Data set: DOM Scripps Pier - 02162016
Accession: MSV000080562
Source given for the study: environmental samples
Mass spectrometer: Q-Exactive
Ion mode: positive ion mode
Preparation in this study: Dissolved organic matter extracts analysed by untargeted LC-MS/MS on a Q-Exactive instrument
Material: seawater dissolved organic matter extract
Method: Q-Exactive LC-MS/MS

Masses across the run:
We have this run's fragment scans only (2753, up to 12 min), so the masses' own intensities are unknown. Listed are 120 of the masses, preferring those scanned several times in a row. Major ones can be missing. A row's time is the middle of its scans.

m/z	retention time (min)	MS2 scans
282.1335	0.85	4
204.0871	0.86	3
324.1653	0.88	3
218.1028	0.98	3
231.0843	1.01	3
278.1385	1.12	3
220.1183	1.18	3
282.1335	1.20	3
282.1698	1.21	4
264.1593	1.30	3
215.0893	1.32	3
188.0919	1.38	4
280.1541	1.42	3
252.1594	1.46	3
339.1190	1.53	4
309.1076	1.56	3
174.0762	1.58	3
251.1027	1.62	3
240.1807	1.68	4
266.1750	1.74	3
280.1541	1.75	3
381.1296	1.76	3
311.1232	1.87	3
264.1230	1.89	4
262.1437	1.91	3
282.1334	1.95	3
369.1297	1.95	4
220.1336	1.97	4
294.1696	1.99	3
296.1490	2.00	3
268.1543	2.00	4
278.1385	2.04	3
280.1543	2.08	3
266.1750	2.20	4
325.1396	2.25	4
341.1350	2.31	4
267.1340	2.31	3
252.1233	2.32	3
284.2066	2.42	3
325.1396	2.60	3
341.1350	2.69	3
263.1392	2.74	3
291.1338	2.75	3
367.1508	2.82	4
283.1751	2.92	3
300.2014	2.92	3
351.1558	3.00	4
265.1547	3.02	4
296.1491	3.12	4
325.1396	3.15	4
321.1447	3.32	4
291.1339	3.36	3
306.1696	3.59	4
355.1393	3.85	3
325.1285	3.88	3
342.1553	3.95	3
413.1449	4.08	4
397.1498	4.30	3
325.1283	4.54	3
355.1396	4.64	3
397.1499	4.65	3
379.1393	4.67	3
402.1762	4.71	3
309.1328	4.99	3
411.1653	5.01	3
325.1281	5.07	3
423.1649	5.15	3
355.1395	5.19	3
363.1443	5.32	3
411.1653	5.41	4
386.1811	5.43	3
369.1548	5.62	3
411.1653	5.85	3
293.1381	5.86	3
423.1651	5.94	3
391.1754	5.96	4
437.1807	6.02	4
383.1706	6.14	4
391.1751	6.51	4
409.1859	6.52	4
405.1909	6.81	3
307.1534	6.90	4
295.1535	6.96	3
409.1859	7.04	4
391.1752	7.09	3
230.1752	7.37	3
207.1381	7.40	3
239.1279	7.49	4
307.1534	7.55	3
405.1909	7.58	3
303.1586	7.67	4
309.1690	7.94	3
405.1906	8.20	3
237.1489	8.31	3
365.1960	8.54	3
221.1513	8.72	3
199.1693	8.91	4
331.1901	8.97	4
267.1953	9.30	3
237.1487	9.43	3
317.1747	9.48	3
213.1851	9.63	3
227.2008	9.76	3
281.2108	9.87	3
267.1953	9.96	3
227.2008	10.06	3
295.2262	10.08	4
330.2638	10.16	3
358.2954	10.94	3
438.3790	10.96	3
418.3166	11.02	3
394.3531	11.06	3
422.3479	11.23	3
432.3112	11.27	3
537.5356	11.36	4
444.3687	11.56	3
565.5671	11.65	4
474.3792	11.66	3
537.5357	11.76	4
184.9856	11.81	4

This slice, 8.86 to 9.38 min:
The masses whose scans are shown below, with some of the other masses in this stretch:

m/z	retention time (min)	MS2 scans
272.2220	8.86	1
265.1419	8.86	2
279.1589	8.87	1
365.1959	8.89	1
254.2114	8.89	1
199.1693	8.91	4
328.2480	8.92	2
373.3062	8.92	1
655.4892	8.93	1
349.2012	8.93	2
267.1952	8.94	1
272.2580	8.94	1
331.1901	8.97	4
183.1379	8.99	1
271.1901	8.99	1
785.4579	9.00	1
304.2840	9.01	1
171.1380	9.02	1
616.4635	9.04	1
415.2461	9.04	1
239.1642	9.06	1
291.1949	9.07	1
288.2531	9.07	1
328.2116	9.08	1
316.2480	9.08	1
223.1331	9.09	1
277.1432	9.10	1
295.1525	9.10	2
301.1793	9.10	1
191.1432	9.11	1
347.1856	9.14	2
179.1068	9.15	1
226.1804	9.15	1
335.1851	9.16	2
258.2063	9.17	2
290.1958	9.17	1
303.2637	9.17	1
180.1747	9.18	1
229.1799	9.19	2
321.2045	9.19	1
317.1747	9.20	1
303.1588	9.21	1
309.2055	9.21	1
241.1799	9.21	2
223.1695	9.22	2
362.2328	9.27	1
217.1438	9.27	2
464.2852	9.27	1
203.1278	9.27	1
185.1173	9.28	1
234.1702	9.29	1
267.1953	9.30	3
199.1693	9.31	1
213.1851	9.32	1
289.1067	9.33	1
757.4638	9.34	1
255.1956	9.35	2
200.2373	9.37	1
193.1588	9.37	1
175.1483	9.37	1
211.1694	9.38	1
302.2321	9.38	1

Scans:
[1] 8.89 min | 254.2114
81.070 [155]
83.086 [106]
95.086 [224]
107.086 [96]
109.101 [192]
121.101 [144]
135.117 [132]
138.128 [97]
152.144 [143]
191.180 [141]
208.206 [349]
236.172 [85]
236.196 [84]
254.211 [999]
The ion is C15H28NO2+. Estimated probability 0.99.
Peak assignments:
  81.070 C6H9+
  83.086 C6H11+
  95.086 C7H11+
  107.086 C8H11+
  109.101 C8H13+
  121.101 C9H13+
  135.117 C10H15+
  138.128 C9H16N+
  152.144 C10H18N+
  191.180 C14H23+ (CH5NO2 lost)
  208.206 C14H26N+ (CH2O2 lost)
  254.211 C15H28NO2+ precursor

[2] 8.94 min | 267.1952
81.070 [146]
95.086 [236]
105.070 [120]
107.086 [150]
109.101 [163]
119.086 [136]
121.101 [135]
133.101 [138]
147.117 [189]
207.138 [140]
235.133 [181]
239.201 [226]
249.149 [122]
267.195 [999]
The ion is C16H27O3+. Estimated probability 0.98.
Peak assignments:
  81.070 C6H9+
  95.086 C7H11+
  105.070 C8H9+
  107.086 C8H11+
  109.101 C8H13+
  119.086 C9H11+
  121.101 C9H13+
  133.101 C10H13+
  147.117 C11H15+
  207.138 C13H19O2+ (C3H8O lost)
  239.201 C15H27O2+ (CO lost)
  267.195 C16H27O3+ precursor

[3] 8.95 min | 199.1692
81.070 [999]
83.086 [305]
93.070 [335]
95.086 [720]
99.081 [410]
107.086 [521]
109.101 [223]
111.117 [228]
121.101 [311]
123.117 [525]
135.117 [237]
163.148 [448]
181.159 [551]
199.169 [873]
The ion is C12H23O2+. Estimated probability 1.00.
Peak assignments:
  81.070 C6H9+
  83.086 C6H11+
  93.070 C7H9+
  95.086 C7H11+
  99.081 C6H11O+
  107.086 C8H11+
  109.101 C8H13+ (C4H10O2 lost)
  111.117 C8H15+ (C4H8O2 lost)
  121.101 C9H13+
  123.117 C9H15+ (C3H8O2 lost)
  135.117 C10H15+
  163.148 C12H19+ (2 H2O lost)
  181.159 C12H21O+ (H2O lost)
  199.169 C12H23O2+ precursor

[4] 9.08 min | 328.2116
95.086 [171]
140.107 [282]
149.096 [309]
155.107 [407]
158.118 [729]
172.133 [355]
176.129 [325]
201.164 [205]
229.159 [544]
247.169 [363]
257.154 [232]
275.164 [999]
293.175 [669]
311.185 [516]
The ion is C17H30NO5+. Estimated probability 0.98.
Peak assignments:
  95.086 C7H11+
  149.096 C10H13O+
  155.107 C9H15O2+
  158.118 C8H16NO2+
  172.133 C9H18NO2+
  176.129 C8H18NO3+
  201.164 C15H21+
  229.159 C16H21O+
  247.169 C16H23O2+
  257.154 C17H21O2+
  275.164 C17H23O3+ (2 H2O + NH3 lost)
  293.175 C17H25O4+ (H2O + NH3 lost)
  311.185 C17H27O5+ (NH3 lost)

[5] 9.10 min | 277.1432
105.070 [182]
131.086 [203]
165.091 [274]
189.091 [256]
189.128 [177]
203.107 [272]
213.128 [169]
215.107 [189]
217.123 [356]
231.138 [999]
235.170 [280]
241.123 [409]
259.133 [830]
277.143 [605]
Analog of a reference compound (CC(C(=O)O)=C1CCC2(C)CCC(=O)C(C)C2C1=O); mass difference +12.0000, +C. (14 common, 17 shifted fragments) Ion C16H21O4+, neutral C16H20O4. The scaffold is a hypothesis.
Peak assignments:
  105.070 C8H9+
  131.086 C10H11+
  189.091 C12H13O2+ (C4H8O2 lost)
  189.128 C13H17O+ (C3H4O3 lost)
  203.107 C13H15O2+ (C3H6O2 lost)
  213.128 C15H17O+ (CH2O2 + H2O lost)
  217.123 C14H17O2+ (C2H4O2 lost)
  231.138 C15H19O2+ (CH2O2 lost)
  241.123 C16H17O2+ (2 H2O lost)
  259.133 C16H19O3+ (H2O lost)
  277.143 C16H21O4+ precursor

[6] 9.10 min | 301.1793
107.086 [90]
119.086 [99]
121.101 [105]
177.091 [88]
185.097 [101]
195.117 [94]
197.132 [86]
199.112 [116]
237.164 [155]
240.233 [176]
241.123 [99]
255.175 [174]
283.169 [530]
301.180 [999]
The ion is C19H25O3+. Estimated probability 1.00.
Peak assignments:
  107.086 C8H11+
  119.086 C9H11+
  121.101 C9H13+
  177.091 C11H13O2+
  185.097 C13H13O+
  195.117 C15H15+
  197.132 C15H17+
  199.112 C14H15O+
  237.164 C18H21+ (CH2O2 + H2O lost)
  241.123 C16H17O2+ (C3H8O lost)
  255.175 C18H23O+ (CH2O2 lost)
  283.169 C19H23O2+ (H2O lost)
  301.180 C19H25O3+ precursor

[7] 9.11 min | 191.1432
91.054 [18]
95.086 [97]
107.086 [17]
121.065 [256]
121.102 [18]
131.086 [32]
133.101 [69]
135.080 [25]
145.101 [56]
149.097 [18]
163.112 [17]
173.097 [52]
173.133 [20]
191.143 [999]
The ion is C13H19O+. Estimated probability 1.00.
Peak assignments:
  91.054 C7H7+
  95.086 C7H11+ (C6H8O lost)
  107.086 C8H11+ (C5H8O lost)
  121.065 C8H9O+ (C5H10 lost)
  121.102 C9H13+ (C4H6O lost)
  131.086 C10H11+ (C3H8O lost)
  133.101 C10H13+ (C3H6O lost)
  135.080 C9H11O+ (C4H8 lost)
  145.101 C11H13+ (C2H6O lost)
  149.097 C10H13O+ (C3H6 lost)
  163.112 C11H15O+ (C2H4 lost)
  173.133 C13H17+ (H2O lost)
  191.143 C13H19O+ precursor

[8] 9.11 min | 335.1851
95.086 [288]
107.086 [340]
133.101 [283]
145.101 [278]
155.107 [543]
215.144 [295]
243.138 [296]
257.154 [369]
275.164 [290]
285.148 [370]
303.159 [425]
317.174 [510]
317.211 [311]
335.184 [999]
The ion is C19H27O5+. Estimated probability 1.00.
Peak assignments:
  95.086 C7H11+
  107.086 C8H11+
  133.101 C10H13+
  145.101 C11H13+
  155.107 C9H15O2+
  215.144 C15H19O+
  243.138 C16H19O2+ (C3H8O3 lost)
  257.154 C17H21O2+ (C2H6O3 lost)
  275.164 C17H23O3+ (C2H4O2 lost)
  285.148 C18H21O3+
  303.159 C18H23O4+ (CH4O lost)
  317.174 C19H25O4+ (H2O lost)
  335.184 C19H27O5+ precursor

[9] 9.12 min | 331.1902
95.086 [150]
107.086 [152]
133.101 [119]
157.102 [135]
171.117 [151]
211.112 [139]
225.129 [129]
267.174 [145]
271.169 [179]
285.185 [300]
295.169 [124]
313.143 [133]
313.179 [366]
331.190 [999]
The ion is C20H27O4+. Estimated probability 1.00.
Peak assignments:
  95.086 C7H11+
  107.086 C8H11+
  133.101 C10H13+
  157.102 C12H13+
  171.117 C13H15+
  211.112 C15H15O+
  225.129 C16H17O+
  267.174 C19H23O+ (CH2O2 + H2O lost)
  271.169 C18H23O2+ (C2H4O2 lost)
  285.185 C19H25O2+ (CH2O2 lost)
  295.169 C20H23O2+ (2 H2O lost)
  313.179 C20H25O3+ (H2O lost)
  331.190 C20H27O4+ precursor

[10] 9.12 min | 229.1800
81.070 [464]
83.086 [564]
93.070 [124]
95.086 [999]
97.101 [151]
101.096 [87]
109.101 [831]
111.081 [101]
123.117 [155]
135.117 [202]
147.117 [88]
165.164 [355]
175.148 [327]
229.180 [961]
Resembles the [M+H-H2O]+ spectrum of Brassylic acid (O=C(O)CCCCCCCCCCCC(=O)O, m/z 227.1642); the precursor differs by +H2. 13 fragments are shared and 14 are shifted. Ion formula C13H25O3+. Suggests two more hydrogens (a reduced form). Treat the relationship as a lead only.
Peak assignments:
  81.070 C6H9+
  83.086 C6H11+
  93.070 C7H9+
  95.086 C7H11+
  97.101 C7H13+
  101.096 C6H13O+
  109.101 C8H13+
  111.081 C7H11O+
  123.117 C9H15+
  135.117 C10H15+
  147.117 C11H15+
  165.164 C12H21+ (CH2O2 + H2O lost)
  175.148 C13H19+ (3 H2O lost)
  229.180 C13H25O3+ precursor

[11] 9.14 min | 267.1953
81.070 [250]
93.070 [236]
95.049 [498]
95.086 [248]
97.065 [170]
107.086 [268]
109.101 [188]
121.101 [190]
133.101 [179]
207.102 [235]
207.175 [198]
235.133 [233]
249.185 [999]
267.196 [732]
The ion is C16H27O3+. Estimated probability 1.00.
Peak assignments:
  81.070 C6H9+
  93.070 C7H9+
  95.049 C6H7O+
  95.086 C7H11+
  97.065 C6H9O+
  107.086 C8H11+
  109.101 C8H13+
  121.101 C9H13+
  133.101 C10H13+
  207.175 C14H23O+ (C2H4O2 lost)
  249.185 C16H25O2+ (H2O lost)
  267.196 C16H27O3+ precursor

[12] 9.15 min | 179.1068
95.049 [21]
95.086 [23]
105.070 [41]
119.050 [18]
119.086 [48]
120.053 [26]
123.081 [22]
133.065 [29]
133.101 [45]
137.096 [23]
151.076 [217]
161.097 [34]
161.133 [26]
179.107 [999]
The ion is C11H15O2+. Estimated probability 1.00.
Peak assignments:
  95.049 C6H7O+ (C5H8O lost)
  95.086 C7H11+ (C4H4O2 lost)
  105.070 C8H9+ (C3H6O2 lost)
  119.050 C8H7O+ (C3H8O lost)
  119.086 C9H11+ (C2H4O2 lost)
  123.081 C8H11O+ (C3H4O lost)
  133.065 C9H9O+ (C2H6O lost)
  133.101 C10H13+ (CH2O2 lost)
  137.096 C9H13O+ (C2H2O lost)
  151.076 C9H11O2+ (C2H4 lost)
  161.097 C11H13O+ (H2O lost)
  179.107 C11H15O2+ precursor

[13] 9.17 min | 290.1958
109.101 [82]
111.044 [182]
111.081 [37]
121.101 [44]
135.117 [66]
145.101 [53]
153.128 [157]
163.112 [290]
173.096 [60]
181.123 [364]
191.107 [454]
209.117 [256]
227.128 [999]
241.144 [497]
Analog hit: 4-Oxododecanedioic acid | O=C(O)CCCCCCCC(=O)CCC(=O)O | [M+NH4]+ | delta +28.0313 | +C2H4. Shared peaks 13, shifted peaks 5. That gives C14H24O5 ([M+NH4]+). Treat the relationship as a lead only.
Peak assignments:
  109.101 C8H13+
  111.044 C6H7O2+
  111.081 C7H11O+
  121.101 C9H13+
  135.117 C10H15+
  145.101 C11H13+
  153.128 C10H17O+
  163.112 C11H15O+
  173.096 C12H13O+
  181.123 C11H17O2+
  191.107 C12H15O2+
  209.117 C12H17O3+
  227.128 C12H19O4+

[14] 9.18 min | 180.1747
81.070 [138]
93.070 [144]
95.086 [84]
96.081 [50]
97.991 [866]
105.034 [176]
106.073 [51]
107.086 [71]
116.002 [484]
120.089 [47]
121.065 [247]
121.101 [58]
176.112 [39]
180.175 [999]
The ion is C12H22N+. A better scan would help confirm this.

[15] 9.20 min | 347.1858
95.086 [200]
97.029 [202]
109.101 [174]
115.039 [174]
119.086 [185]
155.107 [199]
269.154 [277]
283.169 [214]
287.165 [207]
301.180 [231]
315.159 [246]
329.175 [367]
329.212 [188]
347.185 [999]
The ion is C20H27O5+. Estimated probability 0.99.
Peak assignments:
  95.086 C7H11+
  97.029 C5H5O2+
  109.101 C8H13+
  115.039 C5H7O3+
  119.086 C9H11+
  155.107 C9H15O2+
  269.154 C18H21O2+ (C2H6O3 lost)
  283.169 C19H23O2+ (CH2O2 + H2O lost)
  287.165 C18H23O3+ (C2H4O2 lost)
  301.180 C19H25O3+ (CH2O2 lost)
  315.159 C19H23O4+ (CH4O lost)
  329.175 C20H25O4+ (H2O lost)
  347.185 C20H27O5+ precursor

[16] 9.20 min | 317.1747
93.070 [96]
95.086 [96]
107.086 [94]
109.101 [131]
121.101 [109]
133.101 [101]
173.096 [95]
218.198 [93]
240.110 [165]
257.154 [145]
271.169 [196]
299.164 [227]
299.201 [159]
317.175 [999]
The ion is C19H25O4+. Estimated probability 1.00.
Peak assignments:
  93.070 C7H9+
  95.086 C7H11+
  107.086 C8H11+
  109.101 C8H13+
  121.101 C9H13+
  133.101 C10H13+
  173.096 C12H13O+
  257.154 C17H21O2+ (C2H4O2 lost)
  271.169 C18H23O2+ (CH2O2 lost)
  299.164 C19H23O3+ (H2O lost)
  317.175 C19H25O4+ precursor

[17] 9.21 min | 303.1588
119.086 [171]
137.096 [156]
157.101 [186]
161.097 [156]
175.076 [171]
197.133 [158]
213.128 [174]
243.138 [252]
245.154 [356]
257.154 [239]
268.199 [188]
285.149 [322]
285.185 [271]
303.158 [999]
The ion is C18H23O4+. May be an in-source fragment. Estimated probability 0.94.
Peak assignments:
  119.086 C9H11+
  137.096 C9H13O+
  157.101 C12H13+
  161.097 C11H13O+
  175.076 C11H11O2+
  197.133 C15H17+
  213.128 C15H17O+ (C3H6O3 lost)
  243.138 C16H19O2+ (C2H4O2 lost)
  245.154 C16H21O2+ (C2H2O2 lost)
  257.154 C17H21O2+ (CH2O2 lost)
  285.149 C18H21O3+ (H2O lost)
  303.158 C18H23O4+ precursor

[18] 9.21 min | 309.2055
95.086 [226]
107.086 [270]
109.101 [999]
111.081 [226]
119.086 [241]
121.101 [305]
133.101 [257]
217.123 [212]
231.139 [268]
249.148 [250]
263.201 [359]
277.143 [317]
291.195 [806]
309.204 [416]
Best ion formula, uncertain: C18H29O4+. A better scan would help confirm this. Estimated probability 0.83.
Peak assignments:
  95.086 C7H11+
  107.086 C8H11+
  109.101 C8H13+
  111.081 C7H11O+
  119.086 C9H11+
  121.101 C9H13+
  133.101 C10H13+
  231.139 C15H19O2+
  249.148 C15H21O3+ (C3H8O lost)
  263.201 C17H27O2+ (CH2O2 lost)
  291.195 C18H27O3+ (H2O lost)
  309.204 C18H29O4+ precursor

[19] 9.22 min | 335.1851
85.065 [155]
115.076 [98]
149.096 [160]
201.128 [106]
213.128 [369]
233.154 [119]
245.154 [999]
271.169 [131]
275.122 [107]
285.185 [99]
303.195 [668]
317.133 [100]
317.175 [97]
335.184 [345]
The ion is C19H27O5+. Estimated probability 0.99.
Peak assignments:
  85.065 C5H9O+
  115.076 C6H11O2+
  149.096 C10H13O+
  201.128 C14H17O+
  213.128 C15H17O+
  233.154 C15H21O2+
  245.154 C16H21O2+ (C3H6O3 lost)
  271.169 C18H23O2+ (CH2O2 + H2O lost)
  317.175 C19H25O4+ (H2O lost)
  335.184 C19H27O5+ precursor

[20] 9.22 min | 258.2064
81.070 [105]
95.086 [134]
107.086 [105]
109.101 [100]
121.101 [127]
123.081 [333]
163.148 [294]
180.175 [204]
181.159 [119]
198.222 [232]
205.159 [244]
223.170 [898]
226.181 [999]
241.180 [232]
The ion is C14H28NO3+. Estimated probability 1.00.
Peak assignments:
  81.070 C6H9+
  95.086 C7H11+
  107.086 C8H11+
  109.101 C8H13+
  121.101 C9H13+
  123.081 C8H11O+
  163.148 C12H19+
  180.175 C12H22N+ (C2H6O3 lost)
  181.159 C12H21O+ (C2H7NO2 lost)
  205.159 C14H21O+ (2 H2O + NH3 lost)
  223.170 C14H23O2+ (H2O + NH3 lost)
  226.181 C13H24NO2+ (CH4O lost)
  241.180 C14H25O3+ (NH3 lost)

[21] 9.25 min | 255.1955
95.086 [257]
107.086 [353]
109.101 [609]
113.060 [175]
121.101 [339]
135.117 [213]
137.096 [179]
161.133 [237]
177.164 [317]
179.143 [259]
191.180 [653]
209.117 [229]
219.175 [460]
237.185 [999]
The ion is C15H27O3+. Estimated probability 1.00.
Peak assignments:
  95.086 C7H11+
  107.086 C8H11+
  109.101 C8H13+
  113.060 C6H9O2+
  121.101 C9H13+
  135.117 C10H15+
  137.096 C9H13O+
  161.133 C12H17+
  177.164 C13H21+ (C2H6O3 lost)
  179.143 C12H19O+ (C3H8O2 lost)
  191.180 C14H23+ (CH2O2 + H2O lost)
  219.175 C15H23O+ (2 H2O lost)
  237.185 C15H25O2+ (H2O lost)

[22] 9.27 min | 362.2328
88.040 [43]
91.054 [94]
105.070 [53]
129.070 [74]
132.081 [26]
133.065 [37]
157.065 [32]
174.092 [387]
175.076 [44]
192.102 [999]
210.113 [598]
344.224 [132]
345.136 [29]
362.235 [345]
C21H32NO4+; most likely C21H31NO4 as [M+H]+. No structure assigned. Estimated probability 0.71.
Peak assignments:
  88.040 C3H6NO2+
  91.054 C7H7+
  105.070 C8H9+
  129.070 C10H9+
  174.092 C11H12NO+
  175.076 C11H11O2+
  192.102 C11H14NO2+
  210.113 C11H16NO3+
  344.224 C21H30NO3+ (H2O lost)
  362.235 C21H32NO4+ precursor

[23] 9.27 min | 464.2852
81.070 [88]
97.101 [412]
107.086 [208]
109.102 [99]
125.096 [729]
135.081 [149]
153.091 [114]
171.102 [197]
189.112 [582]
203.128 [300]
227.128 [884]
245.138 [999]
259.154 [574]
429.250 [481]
C22H42NO9+; most likely C22H38O9 as [M+NH4]+. No structure assigned. Estimated probability 0.99.
Possible structures for C22H38O9 [M+NH4]+ (probability):
  COC(=O)CCCCCCCC(=O)OCC(O)COC(=O)CCCCCCCC(=O)O (in silico) (0.05)
  COC(=O)CCCCCCCC(=O)OC(CO)COC(=O)CCCCCCCC(=O)O (in silico) (0.04)
  COC(=O)CCCCCCCC(=O)OCC(CO)OC(=O)CCCCCCCC(=O)O (in silico) (0.04)
  other (0.87)
Peak assignments:
  81.070 C6H9+
  97.101 C7H13+
  107.086 C8H11+
  109.102 C8H13+
  125.096 C8H13O+
  135.081 C9H11O+
  153.091 C9H13O2+
  171.102 C9H15O3+
  189.112 C9H17O4+
  203.128 C10H19O4+
  227.128 C12H19O4+
  245.138 C12H21O5+
  259.154 C13H23O5+
  429.250 C22H37O8+ (H2O + NH3 lost)

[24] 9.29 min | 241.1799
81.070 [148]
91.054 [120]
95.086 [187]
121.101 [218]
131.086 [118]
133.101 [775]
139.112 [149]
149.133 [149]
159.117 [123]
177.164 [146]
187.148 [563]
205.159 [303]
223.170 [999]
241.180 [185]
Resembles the [M+H]+ spectrum of FA 18:2;O (m/z 297.2424); the precursor differs by -C4H8. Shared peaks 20, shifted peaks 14. That gives C14H24O3 ([M+H]+). Likely change: C4H8 fewer (shorter chain). The link is tentative.
Peak assignments:
  81.070 C6H9+
  91.054 C7H7+
  95.086 C7H11+
  121.101 C9H13+
  131.086 C10H11+
  139.112 C9H15O+
  149.133 C11H17+ (C3H8O3 lost)
  159.117 C12H15+
  177.164 C13H21+ (CH2O2 + H2O lost)
  187.148 C14H19+ (3 H2O lost)
  205.159 C14H21O+ (2 H2O lost)
  223.170 C14H23O2+ (H2O lost)
  241.180 C14H25O3+ precursor

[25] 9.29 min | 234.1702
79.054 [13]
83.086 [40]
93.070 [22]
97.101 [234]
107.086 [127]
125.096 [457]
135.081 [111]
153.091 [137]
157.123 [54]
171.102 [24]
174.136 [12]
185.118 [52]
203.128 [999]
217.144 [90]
The ion is C11H24NO4+. Estimated probability 1.00. Class: Fatty Acyls.
Peak assignments:
  83.086 C6H11+
  97.101 C7H13+
  107.086 C8H11+
  125.096 C8H13O+
  135.081 C9H11O+
  153.091 C9H13O2+
  157.123 C9H17O2+ (C2H7NO2 lost)
  185.118 C10H17O3+
  203.128 C10H19O4+ (CH5N lost)
  217.144 C11H21O4+ (NH3 lost)

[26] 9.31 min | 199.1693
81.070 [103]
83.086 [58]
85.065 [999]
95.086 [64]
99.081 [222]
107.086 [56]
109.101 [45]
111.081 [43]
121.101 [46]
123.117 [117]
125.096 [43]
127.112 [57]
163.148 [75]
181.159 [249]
The ion is C12H23O2+. Estimated probability 1.00.
Peak assignments:
  81.070 C6H9+
  83.086 C6H11+
  85.065 C5H9O+
  95.086 C7H11+
  99.081 C6H11O+
  107.086 C8H11+
  109.101 C8H13+ (C4H10O2 lost)
  111.081 C7H11O+ (C5H12O lost)
  121.101 C9H13+
  123.117 C9H15+ (C3H8O2 lost)
  125.096 C8H13O+ (C4H10O lost)
  127.112 C8H15O+ (C4H8O lost)
  163.148 C12H19+ (2 H2O lost)
  181.159 C12H21O+ (H2O lost)

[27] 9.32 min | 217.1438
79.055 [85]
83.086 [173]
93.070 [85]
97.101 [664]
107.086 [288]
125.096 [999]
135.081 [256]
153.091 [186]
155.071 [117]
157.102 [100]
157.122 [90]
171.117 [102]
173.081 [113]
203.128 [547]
[M+H]+ of C11H20O4; best candidate, uncertain: Dimethyl azelate, COC(=O)CCCCCCCC(=O)OC. Estimated probability 0.69. Class: Fatty Acyls.
Possible structures for C11H20O4 [M+H]+ (probability):
  Dimethyl azelate, COC(=O)CCCCCCCC(=O)OC (0.69)
  10-Methoxy-10-oxodecanoic acid, COC(=O)CCCCCCCCC(=O)O (0.04)
  other (0.27)
Peak assignments:
  79.055 C6H7+
  83.086 C6H11+
  93.070 C7H9+
  97.101 C7H13+
  107.086 C8H11+
  125.096 C8H13O+ (C3H8O3 lost)
  135.081 C9H11O+
  153.091 C9H13O2+
  155.071 C8H11O3+
  157.122 C9H17O2+ (C2H4O2 lost)
  173.081 C8H13O4+ (C3H8 lost)
  203.128 C10H19O4+ (CH2 lost)

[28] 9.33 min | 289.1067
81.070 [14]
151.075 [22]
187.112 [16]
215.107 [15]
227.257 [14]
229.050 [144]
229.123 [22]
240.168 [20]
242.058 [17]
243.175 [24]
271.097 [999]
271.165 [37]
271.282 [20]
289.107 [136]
Level 4: C16H16O5 | [M+H]+.
Peak assignments:
  229.050 C13H9O4+ (C3H8O lost)
  271.097 C16H15O4+ (H2O lost)
  289.107 C16H17O5+ precursor

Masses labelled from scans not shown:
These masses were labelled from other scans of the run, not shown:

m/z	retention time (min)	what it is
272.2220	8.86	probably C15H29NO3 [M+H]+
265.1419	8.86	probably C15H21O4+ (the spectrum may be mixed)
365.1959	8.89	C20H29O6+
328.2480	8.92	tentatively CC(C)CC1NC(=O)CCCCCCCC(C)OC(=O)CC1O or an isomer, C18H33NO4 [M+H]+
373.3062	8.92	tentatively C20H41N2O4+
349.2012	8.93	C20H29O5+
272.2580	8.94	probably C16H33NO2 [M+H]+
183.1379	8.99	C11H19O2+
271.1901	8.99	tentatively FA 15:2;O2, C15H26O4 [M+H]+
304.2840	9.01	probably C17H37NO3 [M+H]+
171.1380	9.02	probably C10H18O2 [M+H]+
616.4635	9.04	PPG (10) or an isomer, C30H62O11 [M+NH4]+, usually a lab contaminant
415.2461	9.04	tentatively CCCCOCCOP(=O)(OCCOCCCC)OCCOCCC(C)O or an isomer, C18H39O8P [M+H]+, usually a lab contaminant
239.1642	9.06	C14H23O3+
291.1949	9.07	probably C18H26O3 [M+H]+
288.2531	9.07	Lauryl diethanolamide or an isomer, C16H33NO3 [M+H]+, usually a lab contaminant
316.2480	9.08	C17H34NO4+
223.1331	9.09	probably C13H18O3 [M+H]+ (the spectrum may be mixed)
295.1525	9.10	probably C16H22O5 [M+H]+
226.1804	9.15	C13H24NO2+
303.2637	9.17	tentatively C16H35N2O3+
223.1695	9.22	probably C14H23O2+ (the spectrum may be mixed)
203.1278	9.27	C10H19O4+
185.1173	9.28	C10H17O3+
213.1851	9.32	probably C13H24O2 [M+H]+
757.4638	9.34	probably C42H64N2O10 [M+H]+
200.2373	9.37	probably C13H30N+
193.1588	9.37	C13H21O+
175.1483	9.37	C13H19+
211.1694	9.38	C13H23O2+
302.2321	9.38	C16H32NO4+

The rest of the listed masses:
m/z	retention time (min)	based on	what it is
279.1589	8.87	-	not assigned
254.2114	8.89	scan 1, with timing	probably [M+H-H2O]+ of the molecule that gives 272.2220 (C15H29NO3)
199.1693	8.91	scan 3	C12H23O2+
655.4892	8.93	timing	probably [2M+H]+ of the molecule that gives 328.2480 (tentatively CC(C)CC1NC(=O)CCCCCCCC(C)OC(=O)CC1O or an isomer)
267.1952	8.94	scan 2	C16H27O3+
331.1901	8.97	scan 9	C20H27O4+
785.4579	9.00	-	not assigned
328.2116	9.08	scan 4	C17H30NO5+
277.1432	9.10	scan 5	C16H21O4+
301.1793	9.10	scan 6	C19H25O3+
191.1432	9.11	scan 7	C13H19O+
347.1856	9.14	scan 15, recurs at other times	C20H27O5+ (perhaps background, or a peak's tail)
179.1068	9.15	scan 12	C11H15O2+
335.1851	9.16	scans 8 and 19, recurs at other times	C19H27O5+ (perhaps background, or a peak's tail)
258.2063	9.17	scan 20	C14H28NO3+
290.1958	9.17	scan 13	probably C14H24O5 [M+NH4]+
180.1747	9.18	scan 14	probably C12H22N+
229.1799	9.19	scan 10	C13H25O3+
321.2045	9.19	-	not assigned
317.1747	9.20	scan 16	C19H25O4+
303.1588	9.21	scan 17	probably C18H23O4+
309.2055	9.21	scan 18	tentatively C18H29O4+
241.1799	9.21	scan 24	probably C14H24O3 [M+H]+
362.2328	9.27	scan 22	probably C21H31NO4 [M+H]+
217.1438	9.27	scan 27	tentatively Dimethyl azelate, C11H20O4 [M+H]+
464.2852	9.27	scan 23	probably C22H38O9 [M+NH4]+
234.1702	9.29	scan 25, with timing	probably [M+NH4]+ of the molecule that gives 217.1438 (tentatively Dimethyl azelate)
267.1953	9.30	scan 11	C16H27O3+
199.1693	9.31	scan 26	C12H23O2+
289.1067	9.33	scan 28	probably C16H16O5 [M+H]+
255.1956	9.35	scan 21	C15H27O3+

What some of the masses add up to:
- At 8.86 min, 2 masses probably come from one molecule, C15H29NO3: 272.2220 [M+H]+ and 254.2114 [M+H-H2O]+.
- At 8.92 min, 2 masses probably come from one molecule, tentatively CC(C)CC1NC(=O)CCCCCCCC(C)OC(=O)CC1O or an isomer (C18H33NO4): 328.2480 [M+H]+ and 655.4892 [2M+H]+.
- At 9.27 min, 2 masses probably come from one molecule, tentatively Dimethyl azelate (C11H20O4): 217.1438 [M+H]+ and 234.1702 [M+NH4]+.